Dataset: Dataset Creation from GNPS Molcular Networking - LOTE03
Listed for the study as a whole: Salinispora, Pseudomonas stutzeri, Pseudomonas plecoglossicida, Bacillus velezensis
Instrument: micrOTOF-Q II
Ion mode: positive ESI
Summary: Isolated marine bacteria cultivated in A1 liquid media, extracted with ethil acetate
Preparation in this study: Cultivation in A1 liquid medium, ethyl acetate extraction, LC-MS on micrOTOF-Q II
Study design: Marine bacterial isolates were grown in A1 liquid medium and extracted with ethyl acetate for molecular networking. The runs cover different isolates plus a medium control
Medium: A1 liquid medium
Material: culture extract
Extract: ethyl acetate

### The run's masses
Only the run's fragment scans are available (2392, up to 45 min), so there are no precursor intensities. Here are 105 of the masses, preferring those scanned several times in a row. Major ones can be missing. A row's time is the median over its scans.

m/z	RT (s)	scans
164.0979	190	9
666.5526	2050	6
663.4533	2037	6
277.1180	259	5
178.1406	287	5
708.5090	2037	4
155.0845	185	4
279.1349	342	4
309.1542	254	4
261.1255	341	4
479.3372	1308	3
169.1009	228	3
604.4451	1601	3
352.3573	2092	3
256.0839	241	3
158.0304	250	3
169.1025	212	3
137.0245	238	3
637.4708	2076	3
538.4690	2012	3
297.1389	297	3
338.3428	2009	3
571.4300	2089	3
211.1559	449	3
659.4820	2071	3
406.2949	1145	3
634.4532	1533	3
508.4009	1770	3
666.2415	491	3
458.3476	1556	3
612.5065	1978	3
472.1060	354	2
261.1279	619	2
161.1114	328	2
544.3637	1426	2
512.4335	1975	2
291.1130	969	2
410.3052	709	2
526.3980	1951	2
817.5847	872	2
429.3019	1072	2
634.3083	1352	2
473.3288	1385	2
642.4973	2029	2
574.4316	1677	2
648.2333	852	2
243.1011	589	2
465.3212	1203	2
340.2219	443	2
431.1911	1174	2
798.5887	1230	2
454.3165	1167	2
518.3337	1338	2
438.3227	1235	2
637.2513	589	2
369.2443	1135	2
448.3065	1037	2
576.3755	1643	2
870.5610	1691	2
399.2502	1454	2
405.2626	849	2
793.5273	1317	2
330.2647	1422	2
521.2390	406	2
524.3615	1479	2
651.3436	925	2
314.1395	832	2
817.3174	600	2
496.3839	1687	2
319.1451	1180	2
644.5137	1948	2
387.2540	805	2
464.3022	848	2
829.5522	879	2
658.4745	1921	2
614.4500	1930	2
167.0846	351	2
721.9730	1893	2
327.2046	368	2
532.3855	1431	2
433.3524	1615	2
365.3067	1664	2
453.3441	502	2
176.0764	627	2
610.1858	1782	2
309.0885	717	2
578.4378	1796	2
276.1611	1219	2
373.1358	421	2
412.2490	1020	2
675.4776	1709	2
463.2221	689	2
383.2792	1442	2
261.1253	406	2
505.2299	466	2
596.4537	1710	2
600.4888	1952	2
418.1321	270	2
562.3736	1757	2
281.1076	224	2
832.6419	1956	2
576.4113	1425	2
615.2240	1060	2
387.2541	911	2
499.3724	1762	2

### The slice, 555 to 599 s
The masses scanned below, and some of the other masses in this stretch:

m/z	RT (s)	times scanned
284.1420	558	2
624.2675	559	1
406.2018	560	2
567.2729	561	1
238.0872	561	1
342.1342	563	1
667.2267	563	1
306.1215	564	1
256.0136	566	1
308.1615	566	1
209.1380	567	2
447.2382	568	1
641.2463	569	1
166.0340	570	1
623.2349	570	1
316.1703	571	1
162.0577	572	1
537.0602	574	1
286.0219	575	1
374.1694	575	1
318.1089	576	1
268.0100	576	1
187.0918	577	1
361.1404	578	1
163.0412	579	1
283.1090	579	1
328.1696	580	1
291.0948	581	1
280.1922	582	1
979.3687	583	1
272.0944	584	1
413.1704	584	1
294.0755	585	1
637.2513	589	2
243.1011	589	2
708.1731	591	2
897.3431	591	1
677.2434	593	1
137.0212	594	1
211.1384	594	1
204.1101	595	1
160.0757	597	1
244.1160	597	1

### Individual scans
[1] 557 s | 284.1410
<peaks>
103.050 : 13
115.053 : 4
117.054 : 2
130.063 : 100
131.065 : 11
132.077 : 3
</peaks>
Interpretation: [M+H]+ of cyclo(L-Trp-L-Pro) (C16H17N3O2); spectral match. O=C1NC(Cc2c[nH]c3ccccc23)C(=O)N2CCCC12.
Peak formulas, by exact mass:
132.077 C4H10N3O2+
103.050 C3H7N2O2+

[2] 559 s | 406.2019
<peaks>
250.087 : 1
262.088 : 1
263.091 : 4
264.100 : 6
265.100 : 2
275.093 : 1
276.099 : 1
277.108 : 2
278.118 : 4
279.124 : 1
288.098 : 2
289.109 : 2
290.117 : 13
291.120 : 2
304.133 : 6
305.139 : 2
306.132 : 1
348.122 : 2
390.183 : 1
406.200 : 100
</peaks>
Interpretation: Tentative composition C25H28NO4+. Estimated probability 0.73.
Chance of each structure for C25H27NO4 [M+H]+:
Cc1nc2ccccc2c(-c2ccc3c(c2)CCCO3)c1C(OC(C)(C)C)C(=O)O, p=0.20
C=C(CC1Oc2cccc(OC)c2-c2ccc3c(c21)C(C)=CC(C)(C)N3)C(=O)OC, p=0.10
not listed, p=0.70
Peak formulas, by exact mass:
406.200 precursor
348.122 C21H18NO4+ (loss of C4H10)
304.133 C20H18NO2+
290.117 C19H16NO2+
289.109 C19H15NO2+•
278.118 C18H16NO2+
277.108 C18H15NO2+•
262.088 C17H12NO2+
250.087 C16H12NO2+

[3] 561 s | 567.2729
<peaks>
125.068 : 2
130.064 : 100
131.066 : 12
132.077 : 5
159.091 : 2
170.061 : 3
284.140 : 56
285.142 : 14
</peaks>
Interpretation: Comes out with scan 1, and the two masses fit one molecule, C16H17N3O2, as [M+H]+ there and [2M+H]+ here. That would make the ion C32H35N6O4+.
Peak formulas, by exact mass:
284.140 C16H18N3O2+
132.077 C4H10N3O2+
130.064 C9H8N+

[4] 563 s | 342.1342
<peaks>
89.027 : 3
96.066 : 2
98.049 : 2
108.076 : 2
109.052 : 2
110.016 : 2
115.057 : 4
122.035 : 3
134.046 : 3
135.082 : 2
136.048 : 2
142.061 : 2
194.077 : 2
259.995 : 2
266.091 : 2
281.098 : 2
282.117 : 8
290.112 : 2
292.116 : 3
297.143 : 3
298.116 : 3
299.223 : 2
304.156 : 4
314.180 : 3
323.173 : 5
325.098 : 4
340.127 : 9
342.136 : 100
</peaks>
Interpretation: Low-mass fragments fit 122.035 C5H4N3O+. No formula scored well. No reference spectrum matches.

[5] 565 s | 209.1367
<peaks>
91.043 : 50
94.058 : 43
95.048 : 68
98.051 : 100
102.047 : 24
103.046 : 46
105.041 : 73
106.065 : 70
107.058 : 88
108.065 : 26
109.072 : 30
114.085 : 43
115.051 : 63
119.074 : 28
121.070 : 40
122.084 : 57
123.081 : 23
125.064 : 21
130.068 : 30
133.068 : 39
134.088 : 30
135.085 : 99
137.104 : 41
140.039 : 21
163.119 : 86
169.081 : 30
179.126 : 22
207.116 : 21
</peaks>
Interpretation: Losses from the precursor: CH2O to 179.126. No formula scored well. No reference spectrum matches.

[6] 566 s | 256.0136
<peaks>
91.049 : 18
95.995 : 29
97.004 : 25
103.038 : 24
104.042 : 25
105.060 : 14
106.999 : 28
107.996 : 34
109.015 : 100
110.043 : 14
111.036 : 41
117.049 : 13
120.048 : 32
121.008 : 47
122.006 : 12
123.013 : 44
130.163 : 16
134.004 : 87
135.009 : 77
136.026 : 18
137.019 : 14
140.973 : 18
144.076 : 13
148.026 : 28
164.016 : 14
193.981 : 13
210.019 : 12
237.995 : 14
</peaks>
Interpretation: No formula scored well. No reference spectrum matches.

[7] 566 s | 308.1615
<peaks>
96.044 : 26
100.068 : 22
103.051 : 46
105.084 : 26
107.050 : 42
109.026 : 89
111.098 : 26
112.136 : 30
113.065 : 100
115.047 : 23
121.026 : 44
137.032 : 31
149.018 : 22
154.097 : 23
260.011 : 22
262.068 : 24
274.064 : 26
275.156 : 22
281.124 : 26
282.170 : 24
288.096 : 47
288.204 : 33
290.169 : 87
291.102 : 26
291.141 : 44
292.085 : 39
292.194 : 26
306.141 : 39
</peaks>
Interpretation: Low-mass fragments fit 154.097 C7H12N3O+, 107.050 C7H7O+. No formula scored well. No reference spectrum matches.

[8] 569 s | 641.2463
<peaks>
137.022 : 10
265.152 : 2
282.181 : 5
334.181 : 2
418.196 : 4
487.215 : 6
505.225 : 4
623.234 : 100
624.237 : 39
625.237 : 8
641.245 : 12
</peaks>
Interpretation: Best formula C29H35F3N4O9 as [M+H]+; not identified further.
Peak formulas, by exact mass:
641.245 precursor
623.234 C29H34F3N4O8+ (loss of H2O)

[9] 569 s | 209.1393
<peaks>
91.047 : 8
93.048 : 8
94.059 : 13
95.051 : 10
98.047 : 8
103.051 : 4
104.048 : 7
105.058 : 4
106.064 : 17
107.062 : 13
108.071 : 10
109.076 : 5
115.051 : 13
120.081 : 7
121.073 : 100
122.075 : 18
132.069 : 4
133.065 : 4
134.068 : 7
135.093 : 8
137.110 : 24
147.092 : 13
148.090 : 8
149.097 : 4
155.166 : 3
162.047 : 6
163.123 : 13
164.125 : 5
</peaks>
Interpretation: Low-mass fragments fit 163.123 C10H15N2+, 120.081 C8H10N+. No formula scored well. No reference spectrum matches.

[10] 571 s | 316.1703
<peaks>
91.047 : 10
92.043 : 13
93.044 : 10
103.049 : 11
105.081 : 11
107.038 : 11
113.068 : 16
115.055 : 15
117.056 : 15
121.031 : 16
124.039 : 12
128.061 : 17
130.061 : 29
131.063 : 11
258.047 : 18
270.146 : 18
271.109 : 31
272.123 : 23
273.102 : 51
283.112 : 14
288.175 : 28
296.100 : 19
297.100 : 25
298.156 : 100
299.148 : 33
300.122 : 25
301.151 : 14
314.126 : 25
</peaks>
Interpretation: Losses from the precursor: CO to 288.175. Low-mass fragments fit 115.055 C9H7+, 93.044 C5H5N2+. No formula scored well. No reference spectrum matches.

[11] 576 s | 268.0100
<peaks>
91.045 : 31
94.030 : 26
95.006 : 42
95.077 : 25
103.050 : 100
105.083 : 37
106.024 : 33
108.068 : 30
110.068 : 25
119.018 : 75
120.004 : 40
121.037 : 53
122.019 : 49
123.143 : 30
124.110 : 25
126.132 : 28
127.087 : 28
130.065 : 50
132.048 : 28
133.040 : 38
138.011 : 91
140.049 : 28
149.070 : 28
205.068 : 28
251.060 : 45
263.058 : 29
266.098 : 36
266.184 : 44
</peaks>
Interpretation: Low-mass fragments fit 94.030 C5H4NO+. No formula scored well. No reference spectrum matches.

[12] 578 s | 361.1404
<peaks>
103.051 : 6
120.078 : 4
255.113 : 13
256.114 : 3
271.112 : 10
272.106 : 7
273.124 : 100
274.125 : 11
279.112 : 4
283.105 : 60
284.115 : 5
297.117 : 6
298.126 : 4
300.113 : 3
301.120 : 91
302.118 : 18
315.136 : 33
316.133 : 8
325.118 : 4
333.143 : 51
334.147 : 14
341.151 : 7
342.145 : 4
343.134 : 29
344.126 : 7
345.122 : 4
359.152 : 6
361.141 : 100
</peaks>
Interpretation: C18H21N2O6+; most likely C18H20N2O6 as [M+H]+. No structure assigned. Estimated probability 0.92.
Chance of each structure for C18H20N2O6 [M+H]+:
CC1=C(CCC(=O)O)C(=Cc2[nH]c(C=O)c(C)c2CCC(=O)O)NC1=O (in silico), p=0.09
Cc1c(-c2[nH]c(C=O)c(CCC(=O)O)c2C)[nH]c(C=O)c1CCC(=O)O (in silico), p=0.03
Cc1c(C=O)[nH]c(-c2[nH]c(C=O)c(C)c2CCC(=O)O)c1CCC(=O)O (in silico), p=0.03
not listed, p=0.85
Peak formulas, by exact mass:
361.141 precursor
333.143 C17H21N2O5+ (loss of CO)
315.136 C17H19N2O4+ (loss of CH2O2)
301.120 C16H17N2O4+ (loss of C2H4O2)
284.115 C13H18NO6+ (loss of C5H3N)
283.105 C13H17NO6+•
273.124 C15H17N2O3+ (loss of C3H4O3)
255.113 C15H15N2O2+
103.051 C3H7N2O2+

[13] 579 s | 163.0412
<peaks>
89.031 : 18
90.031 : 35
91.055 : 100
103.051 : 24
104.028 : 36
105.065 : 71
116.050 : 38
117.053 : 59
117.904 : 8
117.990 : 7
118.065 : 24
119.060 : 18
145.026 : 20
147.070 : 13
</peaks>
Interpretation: Low-mass fragments fit 91.055 C7H7+. No formula scored well. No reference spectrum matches.

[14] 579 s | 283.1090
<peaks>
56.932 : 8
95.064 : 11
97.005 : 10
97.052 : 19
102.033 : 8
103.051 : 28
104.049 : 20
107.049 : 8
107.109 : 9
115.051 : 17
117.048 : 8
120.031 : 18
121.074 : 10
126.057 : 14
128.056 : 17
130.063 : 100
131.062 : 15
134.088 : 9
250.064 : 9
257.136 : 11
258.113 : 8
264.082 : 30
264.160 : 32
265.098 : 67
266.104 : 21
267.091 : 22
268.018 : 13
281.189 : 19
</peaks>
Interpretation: C16H15N2O3+; most likely C16H14N2O3 as [M+H]+. No structure assigned. Estimated probability 0.81.
Peak formulas, by exact mass:
267.091 C16H13NO3+•
265.098 C16H13N2O2+ (loss of H2O)
120.031 C6H4N2O+•
115.051 C4H7N2O2+
107.049 C7H7O+
104.049 C7H6N+
103.051 C3H7N2O2+
102.033 C7H4N+

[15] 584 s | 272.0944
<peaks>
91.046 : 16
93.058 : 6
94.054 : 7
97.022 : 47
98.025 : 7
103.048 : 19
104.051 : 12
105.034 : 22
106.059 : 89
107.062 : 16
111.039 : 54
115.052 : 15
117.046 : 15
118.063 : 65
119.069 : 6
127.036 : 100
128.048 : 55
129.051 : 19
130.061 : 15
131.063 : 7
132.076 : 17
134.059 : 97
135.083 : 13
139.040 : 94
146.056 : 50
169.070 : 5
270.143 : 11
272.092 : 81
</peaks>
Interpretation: Low-mass fragments fit 139.040 C7H7O3+. No formula scored well. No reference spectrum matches.

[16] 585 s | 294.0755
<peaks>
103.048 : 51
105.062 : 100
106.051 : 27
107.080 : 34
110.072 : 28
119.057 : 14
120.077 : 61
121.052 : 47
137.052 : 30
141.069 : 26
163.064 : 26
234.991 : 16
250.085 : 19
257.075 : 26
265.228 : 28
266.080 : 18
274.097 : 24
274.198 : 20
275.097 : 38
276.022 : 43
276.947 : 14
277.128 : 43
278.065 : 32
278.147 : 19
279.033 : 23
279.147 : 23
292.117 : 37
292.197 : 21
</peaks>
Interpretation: Losses from the precursor: CO to 266.080, CO2 to 250.085. No formula scored well. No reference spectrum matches.

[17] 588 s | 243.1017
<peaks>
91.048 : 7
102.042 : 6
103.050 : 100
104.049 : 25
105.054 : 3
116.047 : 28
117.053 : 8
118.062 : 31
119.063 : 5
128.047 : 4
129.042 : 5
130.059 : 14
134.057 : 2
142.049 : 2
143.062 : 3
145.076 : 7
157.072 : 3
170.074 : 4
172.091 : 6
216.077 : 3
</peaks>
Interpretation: No formula scored well. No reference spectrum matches.

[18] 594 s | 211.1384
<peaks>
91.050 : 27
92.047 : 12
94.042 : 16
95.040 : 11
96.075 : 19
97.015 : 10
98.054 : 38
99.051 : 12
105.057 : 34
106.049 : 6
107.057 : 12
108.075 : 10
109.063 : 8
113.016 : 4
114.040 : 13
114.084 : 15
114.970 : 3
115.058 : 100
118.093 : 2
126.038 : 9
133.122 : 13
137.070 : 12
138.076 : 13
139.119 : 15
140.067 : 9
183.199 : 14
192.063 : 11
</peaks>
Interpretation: Low-mass fragments fit 133.122 C7H17O2+, 106.049 C3H8NO3+. No formula scored well. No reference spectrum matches.

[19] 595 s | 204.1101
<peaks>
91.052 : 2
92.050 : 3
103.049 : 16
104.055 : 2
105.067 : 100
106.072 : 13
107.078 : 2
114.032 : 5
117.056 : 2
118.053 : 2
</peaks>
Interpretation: No formula scored well. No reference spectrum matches.

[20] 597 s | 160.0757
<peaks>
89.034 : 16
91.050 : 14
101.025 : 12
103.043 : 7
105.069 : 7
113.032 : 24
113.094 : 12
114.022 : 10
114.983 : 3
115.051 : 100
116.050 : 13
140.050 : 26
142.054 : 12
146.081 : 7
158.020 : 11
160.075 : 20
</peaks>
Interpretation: C10H10NO+; most likely C10H9NO as [M+H]+. No structure assigned. Much of the strong signal is not assigned to this ion.

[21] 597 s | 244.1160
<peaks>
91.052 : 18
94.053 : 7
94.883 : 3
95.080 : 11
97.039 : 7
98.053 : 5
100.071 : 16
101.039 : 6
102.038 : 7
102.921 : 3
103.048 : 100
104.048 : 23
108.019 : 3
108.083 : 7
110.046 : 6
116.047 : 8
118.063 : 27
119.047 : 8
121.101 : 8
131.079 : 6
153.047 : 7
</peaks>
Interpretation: Low-mass fragments fit 101.039 C8H5+, 97.039 C4H5N2O+. No formula scored well. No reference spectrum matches.

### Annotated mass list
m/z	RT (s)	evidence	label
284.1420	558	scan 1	putatively cyclo(L-Trp-L-Pro), C16H17N3O2 [M+H]+
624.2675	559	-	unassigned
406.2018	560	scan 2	tentatively C25H28NO4+
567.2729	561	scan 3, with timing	probably [2M+H]+ of the molecule that gives 284.1420 (putatively cyclo(L-Trp-L-Pro))
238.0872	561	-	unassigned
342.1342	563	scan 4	unassigned
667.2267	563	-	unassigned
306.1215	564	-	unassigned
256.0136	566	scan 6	unassigned
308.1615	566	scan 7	unassigned
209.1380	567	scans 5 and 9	unassigned
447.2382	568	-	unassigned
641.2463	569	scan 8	probably C29H35F3N4O9 [M+H]+
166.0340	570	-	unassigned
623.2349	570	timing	probably [M+H-H2O]+ of the molecule that gives 641.2463 (C29H35F3N4O9)
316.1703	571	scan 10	unassigned
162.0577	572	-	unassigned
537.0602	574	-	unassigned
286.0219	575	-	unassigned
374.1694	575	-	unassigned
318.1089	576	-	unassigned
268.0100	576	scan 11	unassigned
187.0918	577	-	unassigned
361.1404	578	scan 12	probably C18H20N2O6 [M+H]+
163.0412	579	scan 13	unassigned
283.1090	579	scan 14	probably C16H14N2O3 [M+H]+
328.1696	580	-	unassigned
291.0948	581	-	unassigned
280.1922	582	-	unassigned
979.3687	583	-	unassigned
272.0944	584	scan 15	unassigned
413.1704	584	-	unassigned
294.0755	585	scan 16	unassigned
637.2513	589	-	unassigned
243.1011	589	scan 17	unassigned
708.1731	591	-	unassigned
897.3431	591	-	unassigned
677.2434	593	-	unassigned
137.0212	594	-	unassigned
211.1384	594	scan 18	unassigned
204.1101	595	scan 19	unassigned
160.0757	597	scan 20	probably C10H9NO [M+H]+ (the spectrum may be mixed)
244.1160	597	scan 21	unassigned

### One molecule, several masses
- At 558 s, 2 masses probably come from one molecule, putatively cyclo(L-Trp-L-Pro) (C16H17N3O2): 284.1420 [M+H]+ and 567.2729 [2M+H]+.
- At 569 s, 2 masses probably come from one molecule, C29H35F3N4O9: 641.2463 [M+H]+ and 623.2349 [M+H-H2O]+.